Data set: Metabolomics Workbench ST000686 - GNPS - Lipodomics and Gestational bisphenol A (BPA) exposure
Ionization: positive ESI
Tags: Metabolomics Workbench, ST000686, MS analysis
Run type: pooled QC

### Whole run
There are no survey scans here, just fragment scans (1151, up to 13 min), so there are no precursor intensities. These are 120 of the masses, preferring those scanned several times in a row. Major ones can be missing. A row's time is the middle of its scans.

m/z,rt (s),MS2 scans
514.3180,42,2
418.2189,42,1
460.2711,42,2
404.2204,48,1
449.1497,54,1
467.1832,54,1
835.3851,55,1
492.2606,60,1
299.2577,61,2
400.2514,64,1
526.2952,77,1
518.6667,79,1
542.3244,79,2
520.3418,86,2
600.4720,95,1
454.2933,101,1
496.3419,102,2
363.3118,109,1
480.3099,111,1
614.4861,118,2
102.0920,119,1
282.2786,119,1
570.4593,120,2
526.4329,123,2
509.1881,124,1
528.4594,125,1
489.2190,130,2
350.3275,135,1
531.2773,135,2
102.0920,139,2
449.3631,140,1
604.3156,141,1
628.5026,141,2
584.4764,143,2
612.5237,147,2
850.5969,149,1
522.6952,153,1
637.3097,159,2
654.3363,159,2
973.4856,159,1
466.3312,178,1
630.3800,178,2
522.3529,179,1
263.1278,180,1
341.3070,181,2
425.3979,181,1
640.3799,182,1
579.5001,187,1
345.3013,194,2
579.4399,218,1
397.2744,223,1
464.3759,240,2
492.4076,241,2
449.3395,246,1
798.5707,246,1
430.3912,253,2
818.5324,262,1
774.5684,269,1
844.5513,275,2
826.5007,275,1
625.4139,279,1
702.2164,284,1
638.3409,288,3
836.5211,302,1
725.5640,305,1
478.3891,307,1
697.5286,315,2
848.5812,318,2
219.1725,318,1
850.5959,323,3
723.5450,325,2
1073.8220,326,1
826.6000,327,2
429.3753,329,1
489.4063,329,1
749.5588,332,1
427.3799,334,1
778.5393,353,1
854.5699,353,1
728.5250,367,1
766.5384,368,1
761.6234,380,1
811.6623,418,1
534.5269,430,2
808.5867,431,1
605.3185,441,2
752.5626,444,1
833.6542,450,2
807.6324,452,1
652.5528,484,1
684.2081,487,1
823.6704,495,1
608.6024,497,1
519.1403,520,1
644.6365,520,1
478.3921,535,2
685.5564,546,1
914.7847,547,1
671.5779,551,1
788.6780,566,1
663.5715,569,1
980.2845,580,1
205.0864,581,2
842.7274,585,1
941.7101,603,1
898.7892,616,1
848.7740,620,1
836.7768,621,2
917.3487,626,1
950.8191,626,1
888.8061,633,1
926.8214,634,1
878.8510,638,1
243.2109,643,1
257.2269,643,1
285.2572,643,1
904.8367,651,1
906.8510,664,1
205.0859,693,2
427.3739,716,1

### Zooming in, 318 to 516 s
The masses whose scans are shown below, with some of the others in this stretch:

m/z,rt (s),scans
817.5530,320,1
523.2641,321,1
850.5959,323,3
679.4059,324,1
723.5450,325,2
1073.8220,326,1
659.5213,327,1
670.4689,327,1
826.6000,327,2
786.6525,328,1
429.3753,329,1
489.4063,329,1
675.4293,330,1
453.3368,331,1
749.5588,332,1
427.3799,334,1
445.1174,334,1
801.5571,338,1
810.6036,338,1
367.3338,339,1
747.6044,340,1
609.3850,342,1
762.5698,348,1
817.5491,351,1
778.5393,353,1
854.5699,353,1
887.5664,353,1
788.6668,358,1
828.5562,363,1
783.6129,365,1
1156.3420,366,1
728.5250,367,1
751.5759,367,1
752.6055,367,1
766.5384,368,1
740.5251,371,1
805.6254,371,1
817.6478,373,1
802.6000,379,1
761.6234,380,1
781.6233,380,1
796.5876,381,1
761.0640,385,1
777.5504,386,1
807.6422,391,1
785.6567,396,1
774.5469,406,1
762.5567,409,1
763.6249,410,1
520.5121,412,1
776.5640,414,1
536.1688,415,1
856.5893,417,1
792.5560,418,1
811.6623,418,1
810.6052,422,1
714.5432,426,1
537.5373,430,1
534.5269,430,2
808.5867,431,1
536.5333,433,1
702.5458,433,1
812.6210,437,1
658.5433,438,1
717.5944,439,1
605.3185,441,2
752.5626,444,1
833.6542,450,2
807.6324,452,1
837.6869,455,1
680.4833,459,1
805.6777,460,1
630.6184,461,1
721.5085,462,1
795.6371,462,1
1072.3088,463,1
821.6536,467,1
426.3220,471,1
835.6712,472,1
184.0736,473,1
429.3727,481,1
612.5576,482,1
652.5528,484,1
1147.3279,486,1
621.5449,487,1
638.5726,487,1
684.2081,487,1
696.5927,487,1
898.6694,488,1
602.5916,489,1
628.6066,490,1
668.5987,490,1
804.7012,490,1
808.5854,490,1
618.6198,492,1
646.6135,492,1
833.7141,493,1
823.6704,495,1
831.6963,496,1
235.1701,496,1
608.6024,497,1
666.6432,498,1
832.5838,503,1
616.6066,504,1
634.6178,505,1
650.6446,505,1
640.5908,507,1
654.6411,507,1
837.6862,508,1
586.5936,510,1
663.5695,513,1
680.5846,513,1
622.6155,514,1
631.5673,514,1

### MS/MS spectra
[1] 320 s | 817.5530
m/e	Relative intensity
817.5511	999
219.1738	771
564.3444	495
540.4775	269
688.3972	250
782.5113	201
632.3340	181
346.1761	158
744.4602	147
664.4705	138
C48H73N4O7+; most likely C48H69N3O7 as [M+NH4]+. No structure assigned. Estimated probability 0.72.
Fragment ions: 219.1738 C15H23O+; 346.1761 C18H24N3O4+; 540.4775 C36H62NO2+; 564.3444 C33H46N3O5+; 632.3340 C36H46N3O7+; 688.3972 C40H54N3O7+; 744.4602 C44H62N3O7+ (C4H11N lost); 782.5113 C48H68N3O6+ (H2O + NH3 lost); 817.5511 C48H73N4O7+ (precursor)
Possible structures for C48H69N3O7 [M+NH4]+ (probability): CC(C)(C)c1cc(Cn2c(=O)n(Cc3cc(C(C)(C)C)c(O)c(C(C)(C)C)c3)c(=O)n(C(O)c3cc(C(C)(C)C)c(O)c(C(C)(C)C)c3)c2=O)cc(C(C)(C)C)c1O (in silico): 0.12; CC(C)(C)c1cc(Cn2c(=O)n(Cc3cc(C(C)(C)C)c(O)c(C(C)(C)C)c3)c(=O)n(Cc3cc(C(C)(C)C)c(O)c(C(C)(C)CO)c3)c2=O)cc(C(C)(C)C)c1O (in silico): 0.04; other: 0.84

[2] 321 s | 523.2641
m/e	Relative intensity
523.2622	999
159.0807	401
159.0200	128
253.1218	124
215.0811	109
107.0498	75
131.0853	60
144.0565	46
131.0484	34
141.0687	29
By mass alone: 131.0853 C10H11+, 107.0498 C7H7O+. No formula scored well. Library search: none.

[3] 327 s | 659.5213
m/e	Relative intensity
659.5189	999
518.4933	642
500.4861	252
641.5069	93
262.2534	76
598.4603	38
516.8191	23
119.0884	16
Precursor loses H2O to 641.5069. Candidate ion formulas, none certain: C43H67N2O3+ 0.16. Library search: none.

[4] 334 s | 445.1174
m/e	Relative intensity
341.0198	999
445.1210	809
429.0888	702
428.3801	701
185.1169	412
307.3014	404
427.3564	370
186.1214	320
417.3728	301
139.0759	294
No formula scored well. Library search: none.

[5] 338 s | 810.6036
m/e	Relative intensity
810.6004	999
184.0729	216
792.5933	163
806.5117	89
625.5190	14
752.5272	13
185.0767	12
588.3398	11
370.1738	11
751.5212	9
C46H85NO8P+; most likely C46H84NO8P as [M+H]+. No structure assigned. Estimated probability 0.86. Likely class: Glycerophospholipids.
Fragment ions: 184.0729 C5H15NO4P+; 752.5272 C42H75NO8P+ (C4H10 lost); 792.5933 C46H83NO7P+ (H2O lost); 810.6004 C46H85NO8P+ (precursor)

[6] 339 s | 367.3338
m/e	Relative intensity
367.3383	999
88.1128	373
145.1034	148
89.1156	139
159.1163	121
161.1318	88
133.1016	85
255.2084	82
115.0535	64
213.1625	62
By mass alone: 159.1163 C12H15+, 133.1016 C10H13+, 115.0535 C9H7+, 88.1128 C5H14N+. No formula scored well. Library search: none.

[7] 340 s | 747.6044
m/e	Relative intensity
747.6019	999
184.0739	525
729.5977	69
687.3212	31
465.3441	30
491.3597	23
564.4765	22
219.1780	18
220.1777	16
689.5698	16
Probably SM 36:1;O3, C41H83N2O7P, as [M+H]+. Estimated probability 0.74.
Fragment ions: 184.0739 C5H15NO4P+; 465.3441 C23H50N2O5P+; 491.3597 C25H52N2O5P+; 564.4765 C31H67NO5P+; 747.6019 C41H84N2O7P+ (precursor)

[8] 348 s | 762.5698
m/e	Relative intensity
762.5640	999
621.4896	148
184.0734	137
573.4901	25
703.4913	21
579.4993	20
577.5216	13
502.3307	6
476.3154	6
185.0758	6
A weak lead: PS O-35:1, C41H80NO9P, [M+H]+. Estimated probability 0.65.
Fragment ions: 184.0734 C5H15NO4P+; 476.3154 C24H47NO6P+; 502.3307 C26H49NO6P+; 577.5216 C37H69O4+; 579.4993 C36H67O5+; 621.4896 C34H70O7P+; 703.4913 C38H72O9P+ (C3H9N lost); 762.5640 C41H81NO9P+ (precursor)

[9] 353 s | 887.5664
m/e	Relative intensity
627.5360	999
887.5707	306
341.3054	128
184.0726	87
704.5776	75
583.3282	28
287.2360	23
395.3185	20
A weak lead: PI 38:4, C47H83O13P, [M+H]+. Estimated probability 0.59.
Fragment ions: 341.3054 C21H41O3+; 627.5360 C41H71O4+; 887.5707 C47H84O13P+ (precursor)

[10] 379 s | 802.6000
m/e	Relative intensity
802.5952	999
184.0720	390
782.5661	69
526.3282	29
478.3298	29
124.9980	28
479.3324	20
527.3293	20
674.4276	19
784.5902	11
Best ion formula, uncertain: C44H85NO9P+. This scan alone may not settle the call. Estimated probability 0.77.
Fragment ions: 478.3298 C24H49NO6P+; 802.5952 C44H85NO9P+ (precursor)

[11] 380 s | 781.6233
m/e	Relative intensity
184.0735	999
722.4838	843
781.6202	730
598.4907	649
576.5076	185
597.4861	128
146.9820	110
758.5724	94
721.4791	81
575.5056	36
Lipid SM 40:4;O2 (C45H85N2O6P, [M+H]+); chains and positions are not fixed.

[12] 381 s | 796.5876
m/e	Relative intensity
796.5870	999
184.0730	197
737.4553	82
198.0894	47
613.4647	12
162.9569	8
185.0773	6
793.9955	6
Best ion formula, uncertain: C45H83NO8P+. Estimated probability 0.88.
Fragment ions: 184.0730 C5H15NO4P+; 198.0894 C6H17NO4P+; 796.5870 C45H83NO8P+ (precursor)

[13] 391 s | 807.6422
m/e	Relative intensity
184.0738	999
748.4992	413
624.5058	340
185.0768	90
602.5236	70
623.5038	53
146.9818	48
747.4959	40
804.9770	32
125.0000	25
A weak lead: SM 42:5;O2, C47H87N2O6P, [M+H]+. Estimated probability 0.69.
Fragment ions: 184.0738 C5H15NO4P+

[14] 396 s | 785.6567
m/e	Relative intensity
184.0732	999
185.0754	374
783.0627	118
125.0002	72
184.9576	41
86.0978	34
Fragments are those of a sphingomyelin. Mass fits SM 40:2;O2, C45H89N2O6P, as [M+H]+. Sum composition; the individual chains are not resolved.
Fragment ions: 125.0002 C2H6O4P+; 184.0732 C5H15NO4P+

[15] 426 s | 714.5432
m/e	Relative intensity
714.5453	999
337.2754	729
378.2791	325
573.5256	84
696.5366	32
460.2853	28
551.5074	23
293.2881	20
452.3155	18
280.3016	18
Best ion formula, uncertain: C40H77NO7P+.
Fragment ions: 337.2754 C21H37O3+; 573.5256 C38H69O3+; 696.5366 C40H75NO6P+ (H2O lost); 714.5453 C40H77NO7P+ (precursor)

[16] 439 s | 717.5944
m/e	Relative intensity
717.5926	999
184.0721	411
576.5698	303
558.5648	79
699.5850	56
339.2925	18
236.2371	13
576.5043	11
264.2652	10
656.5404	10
Ion formula C40H82N2O6P+; adduct and structure open.

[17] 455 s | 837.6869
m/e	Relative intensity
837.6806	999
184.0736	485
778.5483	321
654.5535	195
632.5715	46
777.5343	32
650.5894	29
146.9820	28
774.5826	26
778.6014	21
Probably SM 44:4;O2, C49H93N2O6P, as [M+H]+.

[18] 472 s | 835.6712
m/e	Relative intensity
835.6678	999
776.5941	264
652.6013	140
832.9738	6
Probably SM 42:2;O2, C47H93N2O6P, as [M+Na]+. Estimated probability 0.82.
Fragment ions: 776.5941 C44H84NNaO6P+ (C3H9N lost); 835.6678 C47H93N2NaO6P+ (precursor)

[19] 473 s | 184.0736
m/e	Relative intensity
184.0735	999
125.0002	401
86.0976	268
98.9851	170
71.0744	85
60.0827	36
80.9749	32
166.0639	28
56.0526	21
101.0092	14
Best ion formula, uncertain: C5H15NO4P+. The call may need more than this one scan. Estimated probability 0.54.
Fragment ions: 98.9851 H4O4P+ (C5H11N lost); 125.0002 C2H6O4P+ (C3H9N lost); 166.0639 C5H13NO3P+ (H2O lost); 184.0735 C5H15NO4P+ (precursor)

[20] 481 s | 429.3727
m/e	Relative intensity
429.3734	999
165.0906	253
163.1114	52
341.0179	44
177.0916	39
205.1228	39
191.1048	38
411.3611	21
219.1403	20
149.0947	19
Ion formula C29H49O2+; adduct and structure open. Estimated probability 0.98.
Fragment ions: 163.1114 C11H15O+; 165.0906 C10H13O2+; 177.0916 C11H13O2+; 205.1228 C13H17O2+; 411.3611 C29H47O+ (H2O lost); 429.3734 C29H49O2+ (precursor)
Possible structures for C29H48O2 [M+H]+ (probability): Cc1c(C)c2c(c(C)c1O)CCC(C)(C=CCC(C)CCCC(C)CCCC(C)C)O2: 0.26; other: 0.74

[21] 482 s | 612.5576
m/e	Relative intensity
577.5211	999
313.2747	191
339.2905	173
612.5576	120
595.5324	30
C37H74NO5+; most likely C37H70O5 as [M+NH4]+. No structure assigned. Estimated probability 0.98.
Fragment ions: 313.2747 C19H37O3+; 339.2905 C21H39O3+; 577.5211 C37H69O4+ (H2O + NH3 lost); 612.5576 C37H74NO5+ (precursor)

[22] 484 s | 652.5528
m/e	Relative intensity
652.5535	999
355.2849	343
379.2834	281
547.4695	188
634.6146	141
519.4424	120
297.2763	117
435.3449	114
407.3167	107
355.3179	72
Lipid: TG 36:2 (C39H70O6, [M+NH4]+).
Fragment ions: 355.2849 C21H39O4+; 379.2834 C23H39O4+; 407.3167 C25H43O4+; 435.3449 C27H47O4+; 519.4424 C33H59O4+; 547.4695 C35H63O4+; 652.5535 C39H74NO6+ (precursor)

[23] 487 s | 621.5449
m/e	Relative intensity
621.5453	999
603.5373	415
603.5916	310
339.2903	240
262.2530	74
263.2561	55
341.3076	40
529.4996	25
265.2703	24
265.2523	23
Best ion formula, uncertain: C39H73O5+.
Fragment ions: 265.2523 C18H33O+; 339.2903 C21H39O3+; 529.4996 C36H65O2+ (C3H8O3 lost); 603.5373 C39H71O4+ (H2O lost); 621.5453 C39H73O5+ (precursor)

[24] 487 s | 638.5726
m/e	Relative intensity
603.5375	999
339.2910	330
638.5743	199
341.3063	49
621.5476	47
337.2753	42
[M+NH4]+ of DG 18:1_18:1, C39H72O5 (rule-based lipid annotation).
Fragment ions: 337.2753 C21H37O3+; 339.2910 C21H39O3+; 341.3063 C21H41O3+; 603.5375 C39H71O4+ (H2O + NH3 lost); 621.5476 C39H73O5+ (NH3 lost); 638.5743 C39H76NO5+ (precursor)

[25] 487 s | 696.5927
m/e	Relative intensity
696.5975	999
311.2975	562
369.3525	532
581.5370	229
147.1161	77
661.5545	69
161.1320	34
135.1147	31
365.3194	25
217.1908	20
Ion formula C43H79NNaO4+; adduct and structure open. Another ion of the same compound would help confirm this. Estimated probability 0.93.
Fragment ions: 147.1161 C11H15+; 161.1320 C12H17+; 369.3525 C27H45+; 696.5975 C43H79NNaO4+ (precursor)

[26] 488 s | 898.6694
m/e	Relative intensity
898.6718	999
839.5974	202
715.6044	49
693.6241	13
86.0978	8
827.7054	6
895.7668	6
C52H94NNaO7P+; most likely C52H94NO7P as [M+Na]+. No structure assigned. Estimated probability 0.95.
Fragment ions: 839.5974 C49H85NaO7P+ (C3H9N lost); 898.6718 C52H94NNaO7P+ (precursor)

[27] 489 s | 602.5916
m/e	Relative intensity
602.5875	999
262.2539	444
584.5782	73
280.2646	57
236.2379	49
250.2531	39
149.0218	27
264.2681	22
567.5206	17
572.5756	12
Ion formula C40H76NO2+; adduct and structure open. Estimated probability 1.00. Likely class: Fatty Acyls.
Fragment ions: 236.2379 C16H30N+; 250.2531 C17H32N+; 262.2539 C18H32N+; 264.2681 C18H34N+; 280.2646 C18H34NO+; 584.5782 C40H74NO+ (H2O lost); 602.5875 C40H76NO2+ (precursor)

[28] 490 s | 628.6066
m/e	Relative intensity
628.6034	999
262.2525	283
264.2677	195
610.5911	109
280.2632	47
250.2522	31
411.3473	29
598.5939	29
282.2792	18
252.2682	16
Ion formula C42H78NO2+; adduct and structure open. Estimated probability 0.99.
Fragment ions: 250.2522 C17H32N+; 252.2682 C17H34N+; 262.2525 C18H32N+; 264.2677 C18H34N+; 280.2632 C18H34NO+; 282.2792 C18H36NO+; 598.5939 C41H76NO+ (CH2O lost); 610.5911 C42H76NO+ (H2O lost); 628.6034 C42H78NO2+ (precursor)

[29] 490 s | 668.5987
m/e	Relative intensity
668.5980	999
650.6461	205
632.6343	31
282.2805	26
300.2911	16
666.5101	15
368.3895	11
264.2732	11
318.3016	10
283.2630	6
Ion formula C42H79NNaO3+; adduct and structure open. Another ion of the same compound would help confirm this.

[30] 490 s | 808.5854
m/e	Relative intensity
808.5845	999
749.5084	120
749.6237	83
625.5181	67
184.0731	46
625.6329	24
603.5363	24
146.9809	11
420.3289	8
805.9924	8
A weak lead: PC 36:2, C44H84NO8P, [M+Na]+. Estimated probability 0.50.
Fragment ions: 146.9809 C2H5NaO4P+; 420.3289 C29H42NO+; 749.5084 C41H75NaO8P+ (C3H9N lost); 808.5845 C44H84NNaO8P+ (precursor)

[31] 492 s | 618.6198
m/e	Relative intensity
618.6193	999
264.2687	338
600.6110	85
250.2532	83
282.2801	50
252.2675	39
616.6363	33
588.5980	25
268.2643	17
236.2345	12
Lipid: Cer 18:1;O2/23:0 (C41H81NO3, [M+H-H2O]+).
Fragment ions: 250.2532 C17H32N+; 252.2675 C17H34N+; 264.2687 C18H34N+; 268.2643 C17H34NO+; 282.2801 C18H36NO+; 600.6110 C41H78NO+ (H2O lost); 618.6193 C41H80NO2+ (precursor)

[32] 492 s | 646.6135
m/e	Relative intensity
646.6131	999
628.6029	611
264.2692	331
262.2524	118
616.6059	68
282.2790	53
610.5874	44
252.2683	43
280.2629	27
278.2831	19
Lipid: Cer 42:3;O2 (C42H79NO3, [M+H]+). Only the total of carbons and double bonds is known.
Fragment ions: 252.2683 C17H34N+; 262.2524 C18H32N+; 264.2692 C18H34N+; 280.2629 C18H34NO+; 282.2790 C18H36NO+; 616.6059 C41H78NO2+ (CH2O lost); 628.6029 C42H78NO2+ (H2O lost); 646.6131 C42H80NO3+ (precursor)

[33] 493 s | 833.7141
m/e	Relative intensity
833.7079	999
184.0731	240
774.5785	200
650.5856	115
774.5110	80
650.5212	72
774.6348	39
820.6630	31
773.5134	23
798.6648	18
C47H98N2O7P+; most likely C47H97N2O7P as [M+H]+. No structure assigned. Estimated probability 0.89.
Fragment ions: 184.0731 C5H15NO4P+; 650.5856 C37H81NO5P+; 774.6348 C44H89NO7P+ (C3H9N lost); 833.7079 C47H98N2O7P+ (precursor)

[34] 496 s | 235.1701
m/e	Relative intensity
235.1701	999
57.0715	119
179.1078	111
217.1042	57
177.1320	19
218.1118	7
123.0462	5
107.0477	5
Best ion formula, uncertain: C15H23O2+. The call may need more than this one scan.

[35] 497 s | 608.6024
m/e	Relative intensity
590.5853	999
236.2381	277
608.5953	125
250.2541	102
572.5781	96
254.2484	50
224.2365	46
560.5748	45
A weak lead: Cer 39:1;O2, C39H77NO3, [M+H]+. Estimated probability 0.62.
Fragment ions: 224.2365 C15H30N+; 236.2381 C16H30N+; 250.2541 C17H32N+; 254.2484 C16H32NO+; 560.5748 C38H74NO+ (CH4O2 lost); 572.5781 C39H74NO+ (2 H2O lost); 590.5853 C39H76NO2+ (H2O lost); 608.5953 C39H78NO3+ (precursor)

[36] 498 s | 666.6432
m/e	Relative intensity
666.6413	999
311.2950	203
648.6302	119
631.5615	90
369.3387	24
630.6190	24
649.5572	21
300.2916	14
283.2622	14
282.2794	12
A weak lead: Cer 42:1;O3, C42H83NO4, [M+H]+. Estimated probability 0.50.
Fragment ions: 282.2794 C18H36NO+; 283.2622 C18H35O2+; 300.2916 C18H38NO2+; 311.2950 C20H39O2+; 369.3387 C23H45O3+; 630.6190 C42H80NO2+ (2 H2O lost); 648.6302 C42H82NO3+ (H2O lost); 666.6413 C42H84NO4+ (precursor)

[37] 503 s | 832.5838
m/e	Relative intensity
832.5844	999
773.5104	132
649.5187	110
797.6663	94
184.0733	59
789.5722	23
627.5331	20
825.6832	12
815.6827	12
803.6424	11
C48H83NO8P+; most likely C48H82NO8P as [M+H]+. No structure assigned. Estimated probability 0.86. Likely class: Glycerophospholipids.
Fragment ions: 184.0733 C5H15NO4P+; 627.5331 C41H71O4+; 773.5104 C45H74O8P+ (C3H9N lost); 789.5722 C46H80NO7P+•; 832.5844 C48H83NO8P+ (precursor)

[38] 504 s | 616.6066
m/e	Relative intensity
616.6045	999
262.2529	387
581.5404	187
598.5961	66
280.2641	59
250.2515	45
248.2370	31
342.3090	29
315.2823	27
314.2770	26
Probably Cer 41:2;O2, C41H79NO3, as [M+H-H2O]+. Estimated probability 0.82.
Fragment ions: 248.2370 C17H30N+; 250.2515 C17H32N+; 262.2529 C18H32N+; 280.2641 C18H34NO+; 598.5961 C41H76NO+ (H2O lost); 616.6045 C41H78NO2+ (precursor)

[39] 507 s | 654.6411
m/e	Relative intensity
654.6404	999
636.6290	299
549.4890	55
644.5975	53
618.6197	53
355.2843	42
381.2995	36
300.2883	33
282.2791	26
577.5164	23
A weak lead: Cer 41:0;O3, C41H83NO4, [M+H]+. Estimated probability 0.67.
Fragment ions: 282.2791 C18H36NO+; 300.2883 C18H38NO2+; 355.2843 C21H39O4+; 618.6197 C41H80NO2+ (2 H2O lost); 636.6290 C41H82NO3+ (H2O lost); 654.6404 C41H84NO4+ (precursor)

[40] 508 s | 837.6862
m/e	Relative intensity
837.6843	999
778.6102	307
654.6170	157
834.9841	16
Probably SM 42:1;O2, C47H95N2O6P, as [M+Na]+. Estimated probability 0.84.
Fragment ions: 778.6102 C44H86NNaO6P+ (C3H9N lost); 837.6843 C47H95N2NaO6P+ (precursor)

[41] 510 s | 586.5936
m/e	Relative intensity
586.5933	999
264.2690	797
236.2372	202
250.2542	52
C40H76NO+; most likely C40H79NO3 as [M+H-2H2O]+. No structure assigned. Estimated probability 0.86.
Fragment ions: 236.2372 C16H30N+; 250.2542 C17H32N+; 264.2690 C18H34N+; 586.5933 C40H76NO+ (precursor)

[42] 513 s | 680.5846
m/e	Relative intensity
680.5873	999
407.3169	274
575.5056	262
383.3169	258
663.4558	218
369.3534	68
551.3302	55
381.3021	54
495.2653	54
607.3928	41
triacylglycerol; TG 38:2; C41H74O6; [M+NH4]+.
Fragment ions: 369.3534 C27H45+; 381.3021 C23H41O4+; 383.3169 C23H43O4+; 407.3169 C25H43O4+; 575.5056 C37H67O4+; 680.5873 C41H78NO6+ (precursor)

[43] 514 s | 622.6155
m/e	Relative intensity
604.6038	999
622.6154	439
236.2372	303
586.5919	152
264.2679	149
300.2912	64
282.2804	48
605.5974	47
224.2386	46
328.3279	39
Appears at about the same time as scan 41, and together they fit one molecule, C40H79NO3, as [M+H-2H2O]+ there and [M+H]+ here. The ion is then C40H80NO3+.
Fragment ions: 224.2386 C15H30N+; 236.2372 C16H30N+; 264.2679 C18H34N+; 282.2804 C18H36NO+; 300.2912 C18H38NO2+; 586.5919 C40H76NO+ (2 H2O lost); 604.6038 C40H78NO2+ (H2O lost); 622.6154 C40H80NO3+ (precursor)

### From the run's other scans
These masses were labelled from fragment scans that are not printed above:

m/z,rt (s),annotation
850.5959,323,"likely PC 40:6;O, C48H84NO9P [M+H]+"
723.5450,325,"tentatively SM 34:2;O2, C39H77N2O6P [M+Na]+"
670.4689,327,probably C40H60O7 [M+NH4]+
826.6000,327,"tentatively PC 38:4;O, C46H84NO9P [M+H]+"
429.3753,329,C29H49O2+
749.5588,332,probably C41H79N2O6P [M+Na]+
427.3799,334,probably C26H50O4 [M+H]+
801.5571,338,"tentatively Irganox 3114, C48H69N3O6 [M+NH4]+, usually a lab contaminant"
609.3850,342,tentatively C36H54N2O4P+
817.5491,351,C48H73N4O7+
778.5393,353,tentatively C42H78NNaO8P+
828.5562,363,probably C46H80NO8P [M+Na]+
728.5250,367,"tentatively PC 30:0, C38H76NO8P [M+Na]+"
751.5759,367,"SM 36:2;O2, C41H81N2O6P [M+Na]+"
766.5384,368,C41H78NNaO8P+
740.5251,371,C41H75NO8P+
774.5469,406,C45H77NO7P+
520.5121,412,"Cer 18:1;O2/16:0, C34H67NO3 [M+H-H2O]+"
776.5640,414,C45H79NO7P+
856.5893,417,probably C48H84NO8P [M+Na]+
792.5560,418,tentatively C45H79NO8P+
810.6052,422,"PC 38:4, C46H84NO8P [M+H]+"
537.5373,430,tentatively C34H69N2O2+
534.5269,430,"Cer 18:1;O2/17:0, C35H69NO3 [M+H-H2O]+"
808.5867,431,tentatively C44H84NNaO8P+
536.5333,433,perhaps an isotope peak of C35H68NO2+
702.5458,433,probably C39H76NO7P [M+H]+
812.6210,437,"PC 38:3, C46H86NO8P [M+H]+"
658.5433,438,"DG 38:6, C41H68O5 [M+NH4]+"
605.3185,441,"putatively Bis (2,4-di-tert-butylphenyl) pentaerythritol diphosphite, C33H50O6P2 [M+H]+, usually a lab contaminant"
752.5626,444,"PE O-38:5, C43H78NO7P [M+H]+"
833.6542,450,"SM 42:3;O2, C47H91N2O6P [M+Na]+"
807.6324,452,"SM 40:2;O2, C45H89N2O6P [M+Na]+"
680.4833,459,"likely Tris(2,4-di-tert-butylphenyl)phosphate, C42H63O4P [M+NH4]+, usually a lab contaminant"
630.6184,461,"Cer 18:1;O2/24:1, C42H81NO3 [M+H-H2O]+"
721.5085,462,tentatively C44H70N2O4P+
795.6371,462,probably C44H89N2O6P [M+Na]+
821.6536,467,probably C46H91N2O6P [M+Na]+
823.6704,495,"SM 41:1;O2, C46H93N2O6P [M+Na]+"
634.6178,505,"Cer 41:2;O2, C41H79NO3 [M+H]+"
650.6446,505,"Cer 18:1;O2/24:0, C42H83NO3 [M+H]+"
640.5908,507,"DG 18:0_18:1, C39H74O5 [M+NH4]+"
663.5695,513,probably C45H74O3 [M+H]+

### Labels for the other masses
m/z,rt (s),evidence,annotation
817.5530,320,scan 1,probably C48H69N3O7 [M+NH4]+
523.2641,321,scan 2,unknown
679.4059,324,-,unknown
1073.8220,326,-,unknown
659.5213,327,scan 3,unknown
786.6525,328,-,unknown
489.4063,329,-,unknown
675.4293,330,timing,probably [M+Na]+ of the molecule that gives 670.4689 (C40H60O7)
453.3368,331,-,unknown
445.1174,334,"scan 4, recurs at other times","unknown (perhaps background, or a peak's tail)"
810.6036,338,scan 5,probably C46H84NO8P [M+H]+
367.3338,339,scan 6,unknown
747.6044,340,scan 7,"likely SM 36:1;O3, C41H83N2O7P [M+H]+"
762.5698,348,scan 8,"tentatively PS O-35:1, C41H80NO9P [M+H]+"
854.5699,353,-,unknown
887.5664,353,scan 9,"tentatively PI 38:4, C47H83O13P [M+H]+"
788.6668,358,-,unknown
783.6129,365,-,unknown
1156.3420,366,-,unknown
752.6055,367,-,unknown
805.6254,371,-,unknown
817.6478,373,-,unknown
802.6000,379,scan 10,tentatively C44H85NO9P+
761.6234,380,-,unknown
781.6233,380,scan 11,"likely SM 40:4;O2, C45H85N2O6P [M+H]+"
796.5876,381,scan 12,tentatively C45H83NO8P+
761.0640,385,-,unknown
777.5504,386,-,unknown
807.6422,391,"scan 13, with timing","tentatively SM 42:5;O2, C47H87N2O6P [M+H]+, though it may just be [M+Na]+ of the molecule that gives 785.6567 (SM 40:2;O2)"
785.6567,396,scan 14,"SM 40:2;O2, C45H89N2O6P [M+H]+"
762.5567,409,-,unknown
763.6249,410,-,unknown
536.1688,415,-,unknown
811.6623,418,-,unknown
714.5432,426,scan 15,tentatively C40H77NO7P+
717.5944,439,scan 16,probably C40H82N2O6P+
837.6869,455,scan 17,"likely SM 44:4;O2, C49H93N2O6P [M+H]+"
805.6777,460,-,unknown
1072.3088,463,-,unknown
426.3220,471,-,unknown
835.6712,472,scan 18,"likely SM 42:2;O2, C47H93N2O6P [M+Na]+"
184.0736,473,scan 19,tentatively C5H15NO4P+
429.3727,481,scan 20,C29H49O2+
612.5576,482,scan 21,probably C37H70O5 [M+NH4]+
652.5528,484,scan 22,"TG 36:2, C39H70O6 [M+NH4]+"
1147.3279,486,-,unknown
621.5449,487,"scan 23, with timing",probably [M+H]+ of the molecule that gives 638.5726 (DG 18:1_18:1)
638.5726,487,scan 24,"DG 18:1_18:1, C39H72O5 [M+NH4]+"
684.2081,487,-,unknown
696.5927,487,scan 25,probably C43H79NNaO4+
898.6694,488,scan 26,probably C52H94NO7P [M+Na]+
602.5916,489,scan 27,C40H76NO2+
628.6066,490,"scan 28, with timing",probably [M+H-H2O]+ of the molecule that gives 646.6135 (Cer 42:3;O2)
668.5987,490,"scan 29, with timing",probably [M+Na]+ of the molecule that gives 646.6135 (Cer 42:3;O2)
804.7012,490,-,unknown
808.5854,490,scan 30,"tentatively PC 36:2, C44H84NO8P [M+Na]+"
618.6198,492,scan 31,"Cer 18:1;O2/23:0, C41H81NO3 [M+H-H2O]+"
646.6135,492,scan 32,"Cer 42:3;O2, C42H79NO3 [M+H]+"
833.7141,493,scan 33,probably C47H97N2O7P [M+H]+
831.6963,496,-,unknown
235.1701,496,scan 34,tentatively C15H23O2+
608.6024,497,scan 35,"tentatively Cer 39:1;O2, C39H77NO3 [M+H]+"
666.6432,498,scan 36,"tentatively Cer 42:1;O3, C42H83NO4 [M+H]+"
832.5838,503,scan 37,probably C48H82NO8P [M+H]+
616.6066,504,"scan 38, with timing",probably [M+H-H2O]+ of the molecule that gives 634.6178 (Cer 41:2;O2)
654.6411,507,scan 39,"tentatively Cer 41:0;O3, C41H83NO4 [M+H]+"
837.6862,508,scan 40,"likely SM 42:1;O2, C47H95N2O6P [M+Na]+"
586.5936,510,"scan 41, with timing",probably [M+H-2H2O]+ of the molecule that gives 622.6155 (C40H79NO3)
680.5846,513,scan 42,"TG 38:2, C41H74O6 [M+NH4]+"
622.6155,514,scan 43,probably C40H79NO3 [M+H]+
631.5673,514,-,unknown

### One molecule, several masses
- At 327 s, 2 masses probably come from one molecule, C40H60O7: 670.4689 [M+NH4]+ and 675.4293 [M+Na]+.
- At 487 s, 2 masses probably come from one molecule, DG 18:1_18:1 (C39H72O5): 638.5726 [M+NH4]+ and 621.5449 [M+H]+.
- At 492 s, 3 masses probably come from one molecule, Cer 42:3;O2 (C42H79NO3): 646.6135 [M+H]+, 668.5987 [M+Na]+ and 628.6066 [M+H-H2O]+.
- At 505 s, 2 masses probably come from one molecule, Cer 41:2;O2 (C41H79NO3): 634.6178 [M+H]+ and 616.6066 [M+H-H2O]+.
- At 514 s, 2 masses probably come from one molecule, C40H79NO3: 622.6155 [M+H]+ and 586.5936 [M+H-2H2O]+.